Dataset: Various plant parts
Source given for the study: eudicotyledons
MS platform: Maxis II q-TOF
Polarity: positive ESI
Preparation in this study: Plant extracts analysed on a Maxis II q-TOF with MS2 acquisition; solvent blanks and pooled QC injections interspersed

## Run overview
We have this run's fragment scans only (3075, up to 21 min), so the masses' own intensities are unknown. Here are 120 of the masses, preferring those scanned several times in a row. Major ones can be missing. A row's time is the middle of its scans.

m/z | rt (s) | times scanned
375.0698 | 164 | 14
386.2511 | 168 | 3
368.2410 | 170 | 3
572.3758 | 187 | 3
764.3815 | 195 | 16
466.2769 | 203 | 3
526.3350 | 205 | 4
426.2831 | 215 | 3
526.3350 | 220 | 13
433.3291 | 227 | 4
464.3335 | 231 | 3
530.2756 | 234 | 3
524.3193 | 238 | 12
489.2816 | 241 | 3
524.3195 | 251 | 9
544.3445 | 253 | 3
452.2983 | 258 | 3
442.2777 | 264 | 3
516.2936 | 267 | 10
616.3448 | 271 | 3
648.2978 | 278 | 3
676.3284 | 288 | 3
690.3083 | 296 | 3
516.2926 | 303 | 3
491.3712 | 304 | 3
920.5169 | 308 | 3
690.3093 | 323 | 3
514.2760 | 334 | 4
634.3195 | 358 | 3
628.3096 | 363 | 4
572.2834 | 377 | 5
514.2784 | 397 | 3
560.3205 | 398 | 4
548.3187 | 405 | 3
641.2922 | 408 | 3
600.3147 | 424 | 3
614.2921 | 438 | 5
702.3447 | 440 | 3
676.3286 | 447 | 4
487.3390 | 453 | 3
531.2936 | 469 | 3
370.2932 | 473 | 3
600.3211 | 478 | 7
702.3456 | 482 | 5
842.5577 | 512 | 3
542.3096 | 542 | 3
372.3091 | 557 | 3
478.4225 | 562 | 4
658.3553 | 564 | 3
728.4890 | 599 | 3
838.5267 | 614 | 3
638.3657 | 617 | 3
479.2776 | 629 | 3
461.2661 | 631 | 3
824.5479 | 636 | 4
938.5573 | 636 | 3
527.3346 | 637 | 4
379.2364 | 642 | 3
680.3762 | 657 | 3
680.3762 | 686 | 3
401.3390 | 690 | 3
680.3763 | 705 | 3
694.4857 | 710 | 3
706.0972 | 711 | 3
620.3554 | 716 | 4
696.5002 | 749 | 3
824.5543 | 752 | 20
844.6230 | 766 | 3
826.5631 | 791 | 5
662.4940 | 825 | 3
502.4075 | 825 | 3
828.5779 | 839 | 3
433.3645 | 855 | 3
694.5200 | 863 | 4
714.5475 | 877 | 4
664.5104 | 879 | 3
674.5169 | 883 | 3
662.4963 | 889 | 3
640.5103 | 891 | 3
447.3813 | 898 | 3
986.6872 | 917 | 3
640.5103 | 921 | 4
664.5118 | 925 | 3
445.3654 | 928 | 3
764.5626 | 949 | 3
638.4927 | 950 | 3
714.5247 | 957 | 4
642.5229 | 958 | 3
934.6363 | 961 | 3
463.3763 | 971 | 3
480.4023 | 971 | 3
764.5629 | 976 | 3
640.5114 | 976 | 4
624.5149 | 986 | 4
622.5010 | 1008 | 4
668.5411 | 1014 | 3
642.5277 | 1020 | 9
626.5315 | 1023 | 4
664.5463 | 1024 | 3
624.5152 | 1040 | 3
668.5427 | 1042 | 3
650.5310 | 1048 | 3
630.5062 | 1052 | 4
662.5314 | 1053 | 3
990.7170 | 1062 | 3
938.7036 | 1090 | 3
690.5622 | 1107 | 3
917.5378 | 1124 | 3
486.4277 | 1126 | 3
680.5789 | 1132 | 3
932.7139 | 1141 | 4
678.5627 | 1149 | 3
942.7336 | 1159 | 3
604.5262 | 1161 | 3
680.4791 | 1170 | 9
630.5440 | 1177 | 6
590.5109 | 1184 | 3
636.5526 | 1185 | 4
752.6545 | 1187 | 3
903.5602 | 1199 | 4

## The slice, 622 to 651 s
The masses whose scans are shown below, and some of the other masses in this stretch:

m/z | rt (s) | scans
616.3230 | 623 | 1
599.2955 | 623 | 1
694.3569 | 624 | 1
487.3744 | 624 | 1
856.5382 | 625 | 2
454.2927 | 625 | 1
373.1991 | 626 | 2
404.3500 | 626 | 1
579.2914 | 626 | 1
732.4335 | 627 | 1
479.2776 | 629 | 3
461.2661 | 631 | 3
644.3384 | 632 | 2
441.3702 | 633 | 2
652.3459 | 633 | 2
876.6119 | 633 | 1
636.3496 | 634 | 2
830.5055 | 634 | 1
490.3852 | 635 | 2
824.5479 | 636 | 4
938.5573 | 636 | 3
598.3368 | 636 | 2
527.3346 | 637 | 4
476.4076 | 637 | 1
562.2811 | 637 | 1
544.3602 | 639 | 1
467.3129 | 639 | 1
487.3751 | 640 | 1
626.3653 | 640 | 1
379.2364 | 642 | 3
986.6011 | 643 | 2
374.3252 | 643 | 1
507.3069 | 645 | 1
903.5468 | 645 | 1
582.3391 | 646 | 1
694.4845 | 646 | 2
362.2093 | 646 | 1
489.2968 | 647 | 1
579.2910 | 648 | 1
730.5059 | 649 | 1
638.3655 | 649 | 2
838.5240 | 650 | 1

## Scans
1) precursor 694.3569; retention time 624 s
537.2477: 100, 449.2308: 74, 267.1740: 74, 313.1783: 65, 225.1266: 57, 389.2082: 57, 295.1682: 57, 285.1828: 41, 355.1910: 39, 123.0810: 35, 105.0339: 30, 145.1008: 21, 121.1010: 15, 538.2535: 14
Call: Low-mass fragments fit 123.0810 C8H11O+.

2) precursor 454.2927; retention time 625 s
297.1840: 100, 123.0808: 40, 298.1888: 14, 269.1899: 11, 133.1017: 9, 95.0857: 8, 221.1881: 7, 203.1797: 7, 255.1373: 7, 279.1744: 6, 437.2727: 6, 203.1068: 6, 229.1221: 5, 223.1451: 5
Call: Ion formula probably C28H40NO4+.
Peak formulas, by exact mass: 95.0857 C7H11+; 123.0808 C8H11O+; 203.1068 C13H15O2+; 203.1797 C15H23+; 221.1881 C15H25O+; 229.1221 C15H17O2+; 255.1373 C17H19O2+; 269.1899 C19H25O+; 279.1744 C20H23O+; 297.1840 C20H25O2+

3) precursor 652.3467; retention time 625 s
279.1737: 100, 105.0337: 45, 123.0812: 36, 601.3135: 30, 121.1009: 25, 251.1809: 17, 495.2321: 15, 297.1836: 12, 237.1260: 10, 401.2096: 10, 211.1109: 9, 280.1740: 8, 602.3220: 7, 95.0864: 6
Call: Best formula C36H42FN9O2 as [M+H]+; not identified further.
Peak formulas, by exact mass: 123.0812 C5H12FO2+; 251.1809 C16H24FO+; 601.3135 C36H39N7O2+•; 602.3220 C36H40N7O2+ (loss of H3FN2)

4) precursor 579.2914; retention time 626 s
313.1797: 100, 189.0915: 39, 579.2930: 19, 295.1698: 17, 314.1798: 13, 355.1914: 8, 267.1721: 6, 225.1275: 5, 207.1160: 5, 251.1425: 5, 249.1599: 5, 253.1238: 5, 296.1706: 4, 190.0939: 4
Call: Ion formula probably C34H43O8+.
Peak formulas, by exact mass: 189.0915 C12H13O2+; 207.1160 C16H15+; 225.1275 C16H17O+; 251.1425 C18H19O+; 267.1721 C19H23O+; 295.1698 C20H23O2+; 313.1797 C20H25O3+; 355.1914 C22H27O4+; 579.2930 C34H43O8+ precursor

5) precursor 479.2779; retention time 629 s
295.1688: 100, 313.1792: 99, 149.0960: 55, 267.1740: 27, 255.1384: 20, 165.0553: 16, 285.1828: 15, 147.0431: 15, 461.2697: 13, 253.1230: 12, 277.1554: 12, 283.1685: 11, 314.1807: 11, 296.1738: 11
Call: Likely formula C30H38O5 ([M+H]+, ion C30H39O5+). Likely class: Prenol lipids.
Peak formulas, by exact mass: 147.0431 C9H7O2+; 149.0960 C10H13O+; 253.1230 C17H17O2+; 255.1384 C17H19O2+; 267.1740 C19H23O+; 283.1685 C19H23O2+; 285.1828 C19H25O2+; 295.1688 C20H23O2+; 313.1792 C20H25O3+; 461.2697 C30H37O4+ (loss of H2O)

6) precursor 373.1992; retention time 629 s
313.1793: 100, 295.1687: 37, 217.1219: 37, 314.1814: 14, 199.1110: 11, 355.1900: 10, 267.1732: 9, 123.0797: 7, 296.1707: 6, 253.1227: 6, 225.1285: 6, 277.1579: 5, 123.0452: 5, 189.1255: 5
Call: The ion is C22H29O5+.
Peak formulas, by exact mass: 123.0797 C8H11O+; 199.1110 C14H15O+; 217.1219 C14H17O2+; 253.1227 C17H17O2+; 267.1732 C19H23O+; 277.1579 C20H21O+; 295.1687 C20H23O2+ (loss of C2H6O3); 313.1793 C20H25O3+ (loss of C2H4O2); 355.1900 C22H27O4+ (loss of H2O)

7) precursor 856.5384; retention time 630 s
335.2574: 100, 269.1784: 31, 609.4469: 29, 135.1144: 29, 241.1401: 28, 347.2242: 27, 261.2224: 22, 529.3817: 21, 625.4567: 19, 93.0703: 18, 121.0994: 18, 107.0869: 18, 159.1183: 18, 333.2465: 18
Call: Low-mass fragments fit 93.0703 C7H9+.

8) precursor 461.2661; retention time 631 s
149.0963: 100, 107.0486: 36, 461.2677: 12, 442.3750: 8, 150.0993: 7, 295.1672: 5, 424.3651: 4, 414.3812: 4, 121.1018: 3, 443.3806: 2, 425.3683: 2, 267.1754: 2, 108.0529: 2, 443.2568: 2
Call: Elutes with scan 5, and together they fit one molecule, C30H38O5, as [M+H]+ there and [M+H-H2O]+ here. The ion is then C30H37O4+.
Peak formulas, by exact mass: 107.0486 C7H7O+; 149.0963 C10H13O+; 295.1672 C20H23O2+; 461.2677 C30H37O4+ precursor

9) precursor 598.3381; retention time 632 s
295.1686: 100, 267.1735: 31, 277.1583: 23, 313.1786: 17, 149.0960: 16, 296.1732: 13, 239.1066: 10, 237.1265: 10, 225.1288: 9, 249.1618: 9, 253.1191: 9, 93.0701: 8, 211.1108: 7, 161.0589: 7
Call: Likely formula C34H44O8 ([M+NH4]+, ion C34H48NO8+). Likely class: Prenol lipids.
Peak formulas, by exact mass: 93.0701 C7H9+; 149.0960 C10H13O+; 161.0589 C10H9O2+; 211.1108 C15H15O+; 237.1265 C17H17O+; 239.1066 C16H15O2+; 249.1618 C19H21+; 267.1735 C19H23O+; 277.1583 C20H21O+; 295.1686 C20H23O2+; 313.1786 C20H25O3+

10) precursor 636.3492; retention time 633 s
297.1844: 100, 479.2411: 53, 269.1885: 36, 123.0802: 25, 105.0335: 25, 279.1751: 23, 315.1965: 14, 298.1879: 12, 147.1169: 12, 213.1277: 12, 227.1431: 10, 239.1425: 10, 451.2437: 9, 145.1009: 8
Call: Unassigned.

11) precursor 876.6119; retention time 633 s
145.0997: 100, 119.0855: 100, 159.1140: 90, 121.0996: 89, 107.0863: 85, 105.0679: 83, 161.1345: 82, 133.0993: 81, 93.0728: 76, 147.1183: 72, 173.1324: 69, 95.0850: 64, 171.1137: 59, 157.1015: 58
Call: Ion formula probably C50H86NO11+. Much of the strong signal is not assigned to this ion.

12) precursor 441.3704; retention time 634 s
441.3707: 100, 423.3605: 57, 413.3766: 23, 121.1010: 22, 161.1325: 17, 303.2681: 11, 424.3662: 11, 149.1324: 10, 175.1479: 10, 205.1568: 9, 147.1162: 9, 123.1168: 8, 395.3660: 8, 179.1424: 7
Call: The ion is C30H49O2+. Likely class: Prenol lipids.
Peak formulas, by exact mass: 123.1168 C9H15+; 149.1324 C11H17+; 175.1479 C13H19+; 179.1424 C12H19O+; 303.2681 C21H35O+; 395.3660 C29H47+ (loss of CH2O2); 413.3766 C29H49O+ (loss of CO); 423.3605 C30H47O+ (loss of H2O); 441.3707 C30H49O2+ precursor

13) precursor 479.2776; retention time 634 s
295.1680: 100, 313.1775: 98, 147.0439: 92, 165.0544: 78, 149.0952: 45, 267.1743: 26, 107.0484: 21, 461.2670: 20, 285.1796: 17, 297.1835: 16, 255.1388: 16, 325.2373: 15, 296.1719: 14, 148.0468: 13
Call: Likely formula C30H38O5 ([M+H]+, ion C30H39O5+). Likely class: Prenol lipids.
Peak formulas, by exact mass: 107.0484 C7H7O+; 147.0439 C9H7O2+; 149.0952 C10H13O+; 165.0544 C9H9O3+; 255.1388 C17H19O2+; 267.1743 C19H23O+; 295.1680 C20H23O2+; 297.1835 C20H25O2+; 313.1775 C20H25O3+; 325.2373 C19H33O4+; 461.2670 C30H37O4+ (loss of H2O)

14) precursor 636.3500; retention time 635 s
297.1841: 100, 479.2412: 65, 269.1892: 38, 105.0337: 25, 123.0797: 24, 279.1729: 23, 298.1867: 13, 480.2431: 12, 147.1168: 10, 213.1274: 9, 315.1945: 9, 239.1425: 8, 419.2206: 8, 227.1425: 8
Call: Ranked ion formulas (unconfirmed): C37H50NO8+, score 0.10.

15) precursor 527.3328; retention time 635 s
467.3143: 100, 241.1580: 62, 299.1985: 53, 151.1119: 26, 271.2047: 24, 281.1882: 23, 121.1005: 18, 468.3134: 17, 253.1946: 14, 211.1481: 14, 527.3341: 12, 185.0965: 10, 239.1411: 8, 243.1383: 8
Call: Precursor loses C2H4O2 to 467.3143. Ranked ion formulas (unconfirmed): C32H47O6+, score 0.67. If C32H47O6+: peaks explained: 467.3143 C30H43O4+, 299.1985 C20H27O2+, 281.1882 C20H25O+, 271.2047 C19H27O+, 253.1946 C19H25+, 243.1383 C16H19O2+, 241.1580 C17H21O+, 239.1411 C17H19O+, 211.1481 C16H19+, 185.0965 C13H13O+, 151.1119 C10H15O+.

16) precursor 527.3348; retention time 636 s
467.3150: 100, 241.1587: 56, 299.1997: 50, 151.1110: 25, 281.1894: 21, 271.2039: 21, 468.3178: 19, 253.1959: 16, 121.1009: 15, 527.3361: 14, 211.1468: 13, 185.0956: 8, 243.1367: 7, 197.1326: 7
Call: Precursor loses C2H4O2 to 467.3150.

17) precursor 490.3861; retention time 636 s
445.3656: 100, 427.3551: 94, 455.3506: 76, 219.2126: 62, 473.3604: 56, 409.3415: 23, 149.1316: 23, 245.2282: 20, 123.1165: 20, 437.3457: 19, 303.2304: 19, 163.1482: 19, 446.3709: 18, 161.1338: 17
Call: The ion is C30H52NO4+.
Peak formulas, by exact mass: 123.1165 C9H15+; 149.1316 C11H17+; 163.1482 C12H19+; 303.2304 C20H31O2+; 427.3551 C29H47O2+ (loss of CH5NO2); 445.3656 C29H49O3+ (loss of CH3NO); 455.3506 C30H47O3+ (loss of H2O + NH3); 473.3604 C30H49O4+ (loss of NH3)

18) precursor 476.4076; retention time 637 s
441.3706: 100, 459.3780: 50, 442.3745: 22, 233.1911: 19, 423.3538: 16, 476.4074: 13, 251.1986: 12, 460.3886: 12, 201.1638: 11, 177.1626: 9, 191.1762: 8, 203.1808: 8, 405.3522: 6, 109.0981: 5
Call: Likely formula C30H50O3 ([M+NH4]+, ion C30H54NO3+). This scan alone may not settle the call.
Peak formulas, by exact mass: 177.1626 C13H21+; 201.1638 C15H21+; 251.1986 C16H27O2+; 405.3522 C30H45+; 441.3706 C30H49O2+ (loss of H2O + NH3); 460.3886 C30H52O3+•; 476.4074 C30H54NO3+ precursor

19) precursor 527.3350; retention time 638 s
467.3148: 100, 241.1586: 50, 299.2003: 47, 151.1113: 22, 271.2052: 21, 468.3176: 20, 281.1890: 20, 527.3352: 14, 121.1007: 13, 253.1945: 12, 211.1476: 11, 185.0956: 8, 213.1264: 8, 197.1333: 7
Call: Ion formula probably C32H47O6+. This scan alone may not settle the call.
Peak formulas, by exact mass: 151.1113 C10H15O+; 185.0956 C13H13O+; 211.1476 C16H19+; 213.1264 C15H17O+; 241.1586 C17H21O+; 253.1945 C19H25+; 271.2052 C19H27O+; 281.1890 C20H25O+; 299.2003 C20H27O2+; 467.3148 C30H43O4+ (loss of C2H4O2); 527.3352 C32H47O6+ precursor

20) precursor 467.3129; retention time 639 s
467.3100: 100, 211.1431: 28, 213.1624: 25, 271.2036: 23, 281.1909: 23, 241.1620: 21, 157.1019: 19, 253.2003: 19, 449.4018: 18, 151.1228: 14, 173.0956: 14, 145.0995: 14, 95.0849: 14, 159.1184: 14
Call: Low-mass fragments fit 151.1228 C9H15N2+, 95.0849 C7H11+.

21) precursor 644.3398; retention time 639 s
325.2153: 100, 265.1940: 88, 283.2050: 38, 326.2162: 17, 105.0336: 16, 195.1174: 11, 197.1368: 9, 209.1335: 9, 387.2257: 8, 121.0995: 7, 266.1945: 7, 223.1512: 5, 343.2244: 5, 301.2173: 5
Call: Likely formula C35H46O10 ([M+NH4]+, ion C35H50NO10+).
Peak formulas, by exact mass: 105.0336 C7H5O+; 195.1174 C15H15+; 265.1940 C20H25+; 283.2050 C20H27O+; 325.2153 C22H29O2+; 343.2244 C22H31O3+

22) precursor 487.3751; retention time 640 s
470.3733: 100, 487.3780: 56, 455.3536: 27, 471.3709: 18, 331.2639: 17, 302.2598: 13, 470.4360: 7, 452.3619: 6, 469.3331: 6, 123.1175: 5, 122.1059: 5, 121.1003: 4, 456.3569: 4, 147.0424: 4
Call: Ion formula probably C31H51O4+. This scan alone may not settle the call.
Peak formulas, by exact mass: 123.1175 C9H15+; 302.2598 C21H34O+•; 331.2639 C22H35O2+; 470.3733 C31H50O3+•; 487.3780 C31H51O4+ precursor

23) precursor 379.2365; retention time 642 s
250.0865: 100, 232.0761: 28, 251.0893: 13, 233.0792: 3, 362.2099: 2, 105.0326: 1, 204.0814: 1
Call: Tentatively Octocrylene, CCCCC(CC)COC(=O)C(C#N)=C(c1ccccc1)c1ccccc1 (C24H27NO2, [M+NH4]+). Likely class: Benzene and substituted derivatives.
Peak formulas, by exact mass: 250.0865 C16H12NO2+
Ranked candidates for C24H27NO2 [M+NH4]+: Octocrylene, CCCCC(CC)COC(=O)C(C#N)=C(c1ccccc1)c1ccccc1 (0.65); none of these (0.35)

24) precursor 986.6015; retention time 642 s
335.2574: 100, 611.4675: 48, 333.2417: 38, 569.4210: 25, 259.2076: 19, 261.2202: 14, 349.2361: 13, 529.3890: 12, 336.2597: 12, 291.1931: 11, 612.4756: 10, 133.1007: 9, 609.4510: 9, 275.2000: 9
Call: Unassigned.

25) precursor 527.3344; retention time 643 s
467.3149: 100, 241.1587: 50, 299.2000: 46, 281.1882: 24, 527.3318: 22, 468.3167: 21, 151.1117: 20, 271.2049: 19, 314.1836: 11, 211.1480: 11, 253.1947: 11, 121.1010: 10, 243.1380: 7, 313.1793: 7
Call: Precursor loses C2H4O2 to 467.3149. Low-mass fragments fit 151.1117 C10H15O+.

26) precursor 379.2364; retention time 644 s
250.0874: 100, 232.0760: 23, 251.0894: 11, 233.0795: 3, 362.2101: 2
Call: Ion formula probably C24H31N2O2+. This scan alone may not settle the call.

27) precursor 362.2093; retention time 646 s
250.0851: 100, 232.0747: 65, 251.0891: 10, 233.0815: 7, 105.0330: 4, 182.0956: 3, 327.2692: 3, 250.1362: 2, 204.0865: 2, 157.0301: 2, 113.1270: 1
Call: Appears at about the same time as scan 23, and the two masses fit one molecule, C24H27NO2, as [M+NH4]+ there and [M+H]+ here. Level 2: Octocrylene | C24H27NO2 | [M+H]+ | CCCCC(CC)COC(=O)C(C#N)=C(c1ccccc1)c1ccccc1. Class: Benzenoids / Benzene and substituted derivatives.
Peak formulas, by exact mass: 182.0956 C13H12N+; 232.0747 C16H10NO+ from *C(=O)C(C#N)=C(c1ccccc1)c1ccccc1; 250.0851 C16H12NO2+ from *OC(=O)C(C#N)=C(c1ccccc1)c1ccccc1

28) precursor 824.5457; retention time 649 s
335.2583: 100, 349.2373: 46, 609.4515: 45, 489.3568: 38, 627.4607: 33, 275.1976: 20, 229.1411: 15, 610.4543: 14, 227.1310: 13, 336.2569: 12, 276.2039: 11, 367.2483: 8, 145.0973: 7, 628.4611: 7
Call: Ion formula probably C45H78NO12+.
Peak formulas, by exact mass: 227.1310 C15H17NO+•; 335.2583 C21H35O3+; 349.2373 C21H33O4+; 367.2483 C21H35O5+; 489.3568 C30H49O5+; 627.4607 C39H63O6+

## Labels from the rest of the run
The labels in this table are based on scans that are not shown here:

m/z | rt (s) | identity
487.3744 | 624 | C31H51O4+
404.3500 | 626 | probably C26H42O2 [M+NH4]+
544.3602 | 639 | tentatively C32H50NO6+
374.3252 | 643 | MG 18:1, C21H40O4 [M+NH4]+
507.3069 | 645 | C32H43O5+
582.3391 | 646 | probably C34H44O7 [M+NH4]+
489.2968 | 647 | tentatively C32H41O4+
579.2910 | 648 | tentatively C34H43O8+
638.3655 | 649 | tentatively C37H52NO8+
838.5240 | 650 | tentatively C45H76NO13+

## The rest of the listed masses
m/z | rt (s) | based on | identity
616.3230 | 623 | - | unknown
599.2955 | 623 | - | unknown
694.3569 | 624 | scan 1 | unknown
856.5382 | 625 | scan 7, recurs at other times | unknown (perhaps background, or a peak's tail)
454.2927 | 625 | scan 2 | tentatively C28H40NO4+
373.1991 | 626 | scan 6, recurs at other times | C22H29O5+ (perhaps background, or a peak's tail)
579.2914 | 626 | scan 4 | tentatively C34H43O8+
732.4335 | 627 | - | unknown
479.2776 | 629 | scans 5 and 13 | probably C30H38O5 [M+H]+
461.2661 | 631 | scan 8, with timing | probably [M+H-H2O]+ of the molecule that gives 479.2776 (C30H38O5)
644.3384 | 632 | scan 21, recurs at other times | probably C35H46O10 [M+NH4]+ (perhaps background, or a peak's tail)
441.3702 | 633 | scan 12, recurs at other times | C30H49O2+ (perhaps background, or a peak's tail)
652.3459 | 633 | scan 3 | probably C36H42FN9O2 [M+H]+
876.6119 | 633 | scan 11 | tentatively C50H86NO11+ (the spectrum may be mixed)
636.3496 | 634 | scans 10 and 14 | unknown
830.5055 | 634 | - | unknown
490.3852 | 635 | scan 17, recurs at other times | C30H52NO4+ (perhaps background, or a peak's tail)
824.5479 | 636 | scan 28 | tentatively C45H78NO12+
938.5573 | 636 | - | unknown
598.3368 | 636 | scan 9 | probably C34H44O8 [M+NH4]+
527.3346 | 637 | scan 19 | tentatively C32H47O6+
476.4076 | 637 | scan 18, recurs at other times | probably C30H50O3 [M+NH4]+ (perhaps background, or a peak's tail)
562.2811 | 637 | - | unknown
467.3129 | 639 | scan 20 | unknown
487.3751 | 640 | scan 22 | tentatively C31H51O4+
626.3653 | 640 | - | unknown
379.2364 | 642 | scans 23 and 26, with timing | probably [M+NH4]+ of the molecule that gives 362.2093 (putatively Octocrylene), usually a lab contaminant
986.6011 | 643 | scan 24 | unknown
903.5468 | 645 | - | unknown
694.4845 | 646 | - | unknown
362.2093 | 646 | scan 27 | putatively Octocrylene, C24H27NO2 [M+H]+, usually a lab contaminant
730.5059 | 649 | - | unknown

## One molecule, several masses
- At 629 s, 2 masses probably come from one molecule, C30H38O5: 479.2776 [M+H]+ and 461.2661 [M+H-H2O]+.
- At 646 s, 2 masses probably come from one molecule, putatively Octocrylene (C24H27NO2), usually a lab contaminant: 362.2093 [M+H]+ and 379.2364 [M+NH4]+.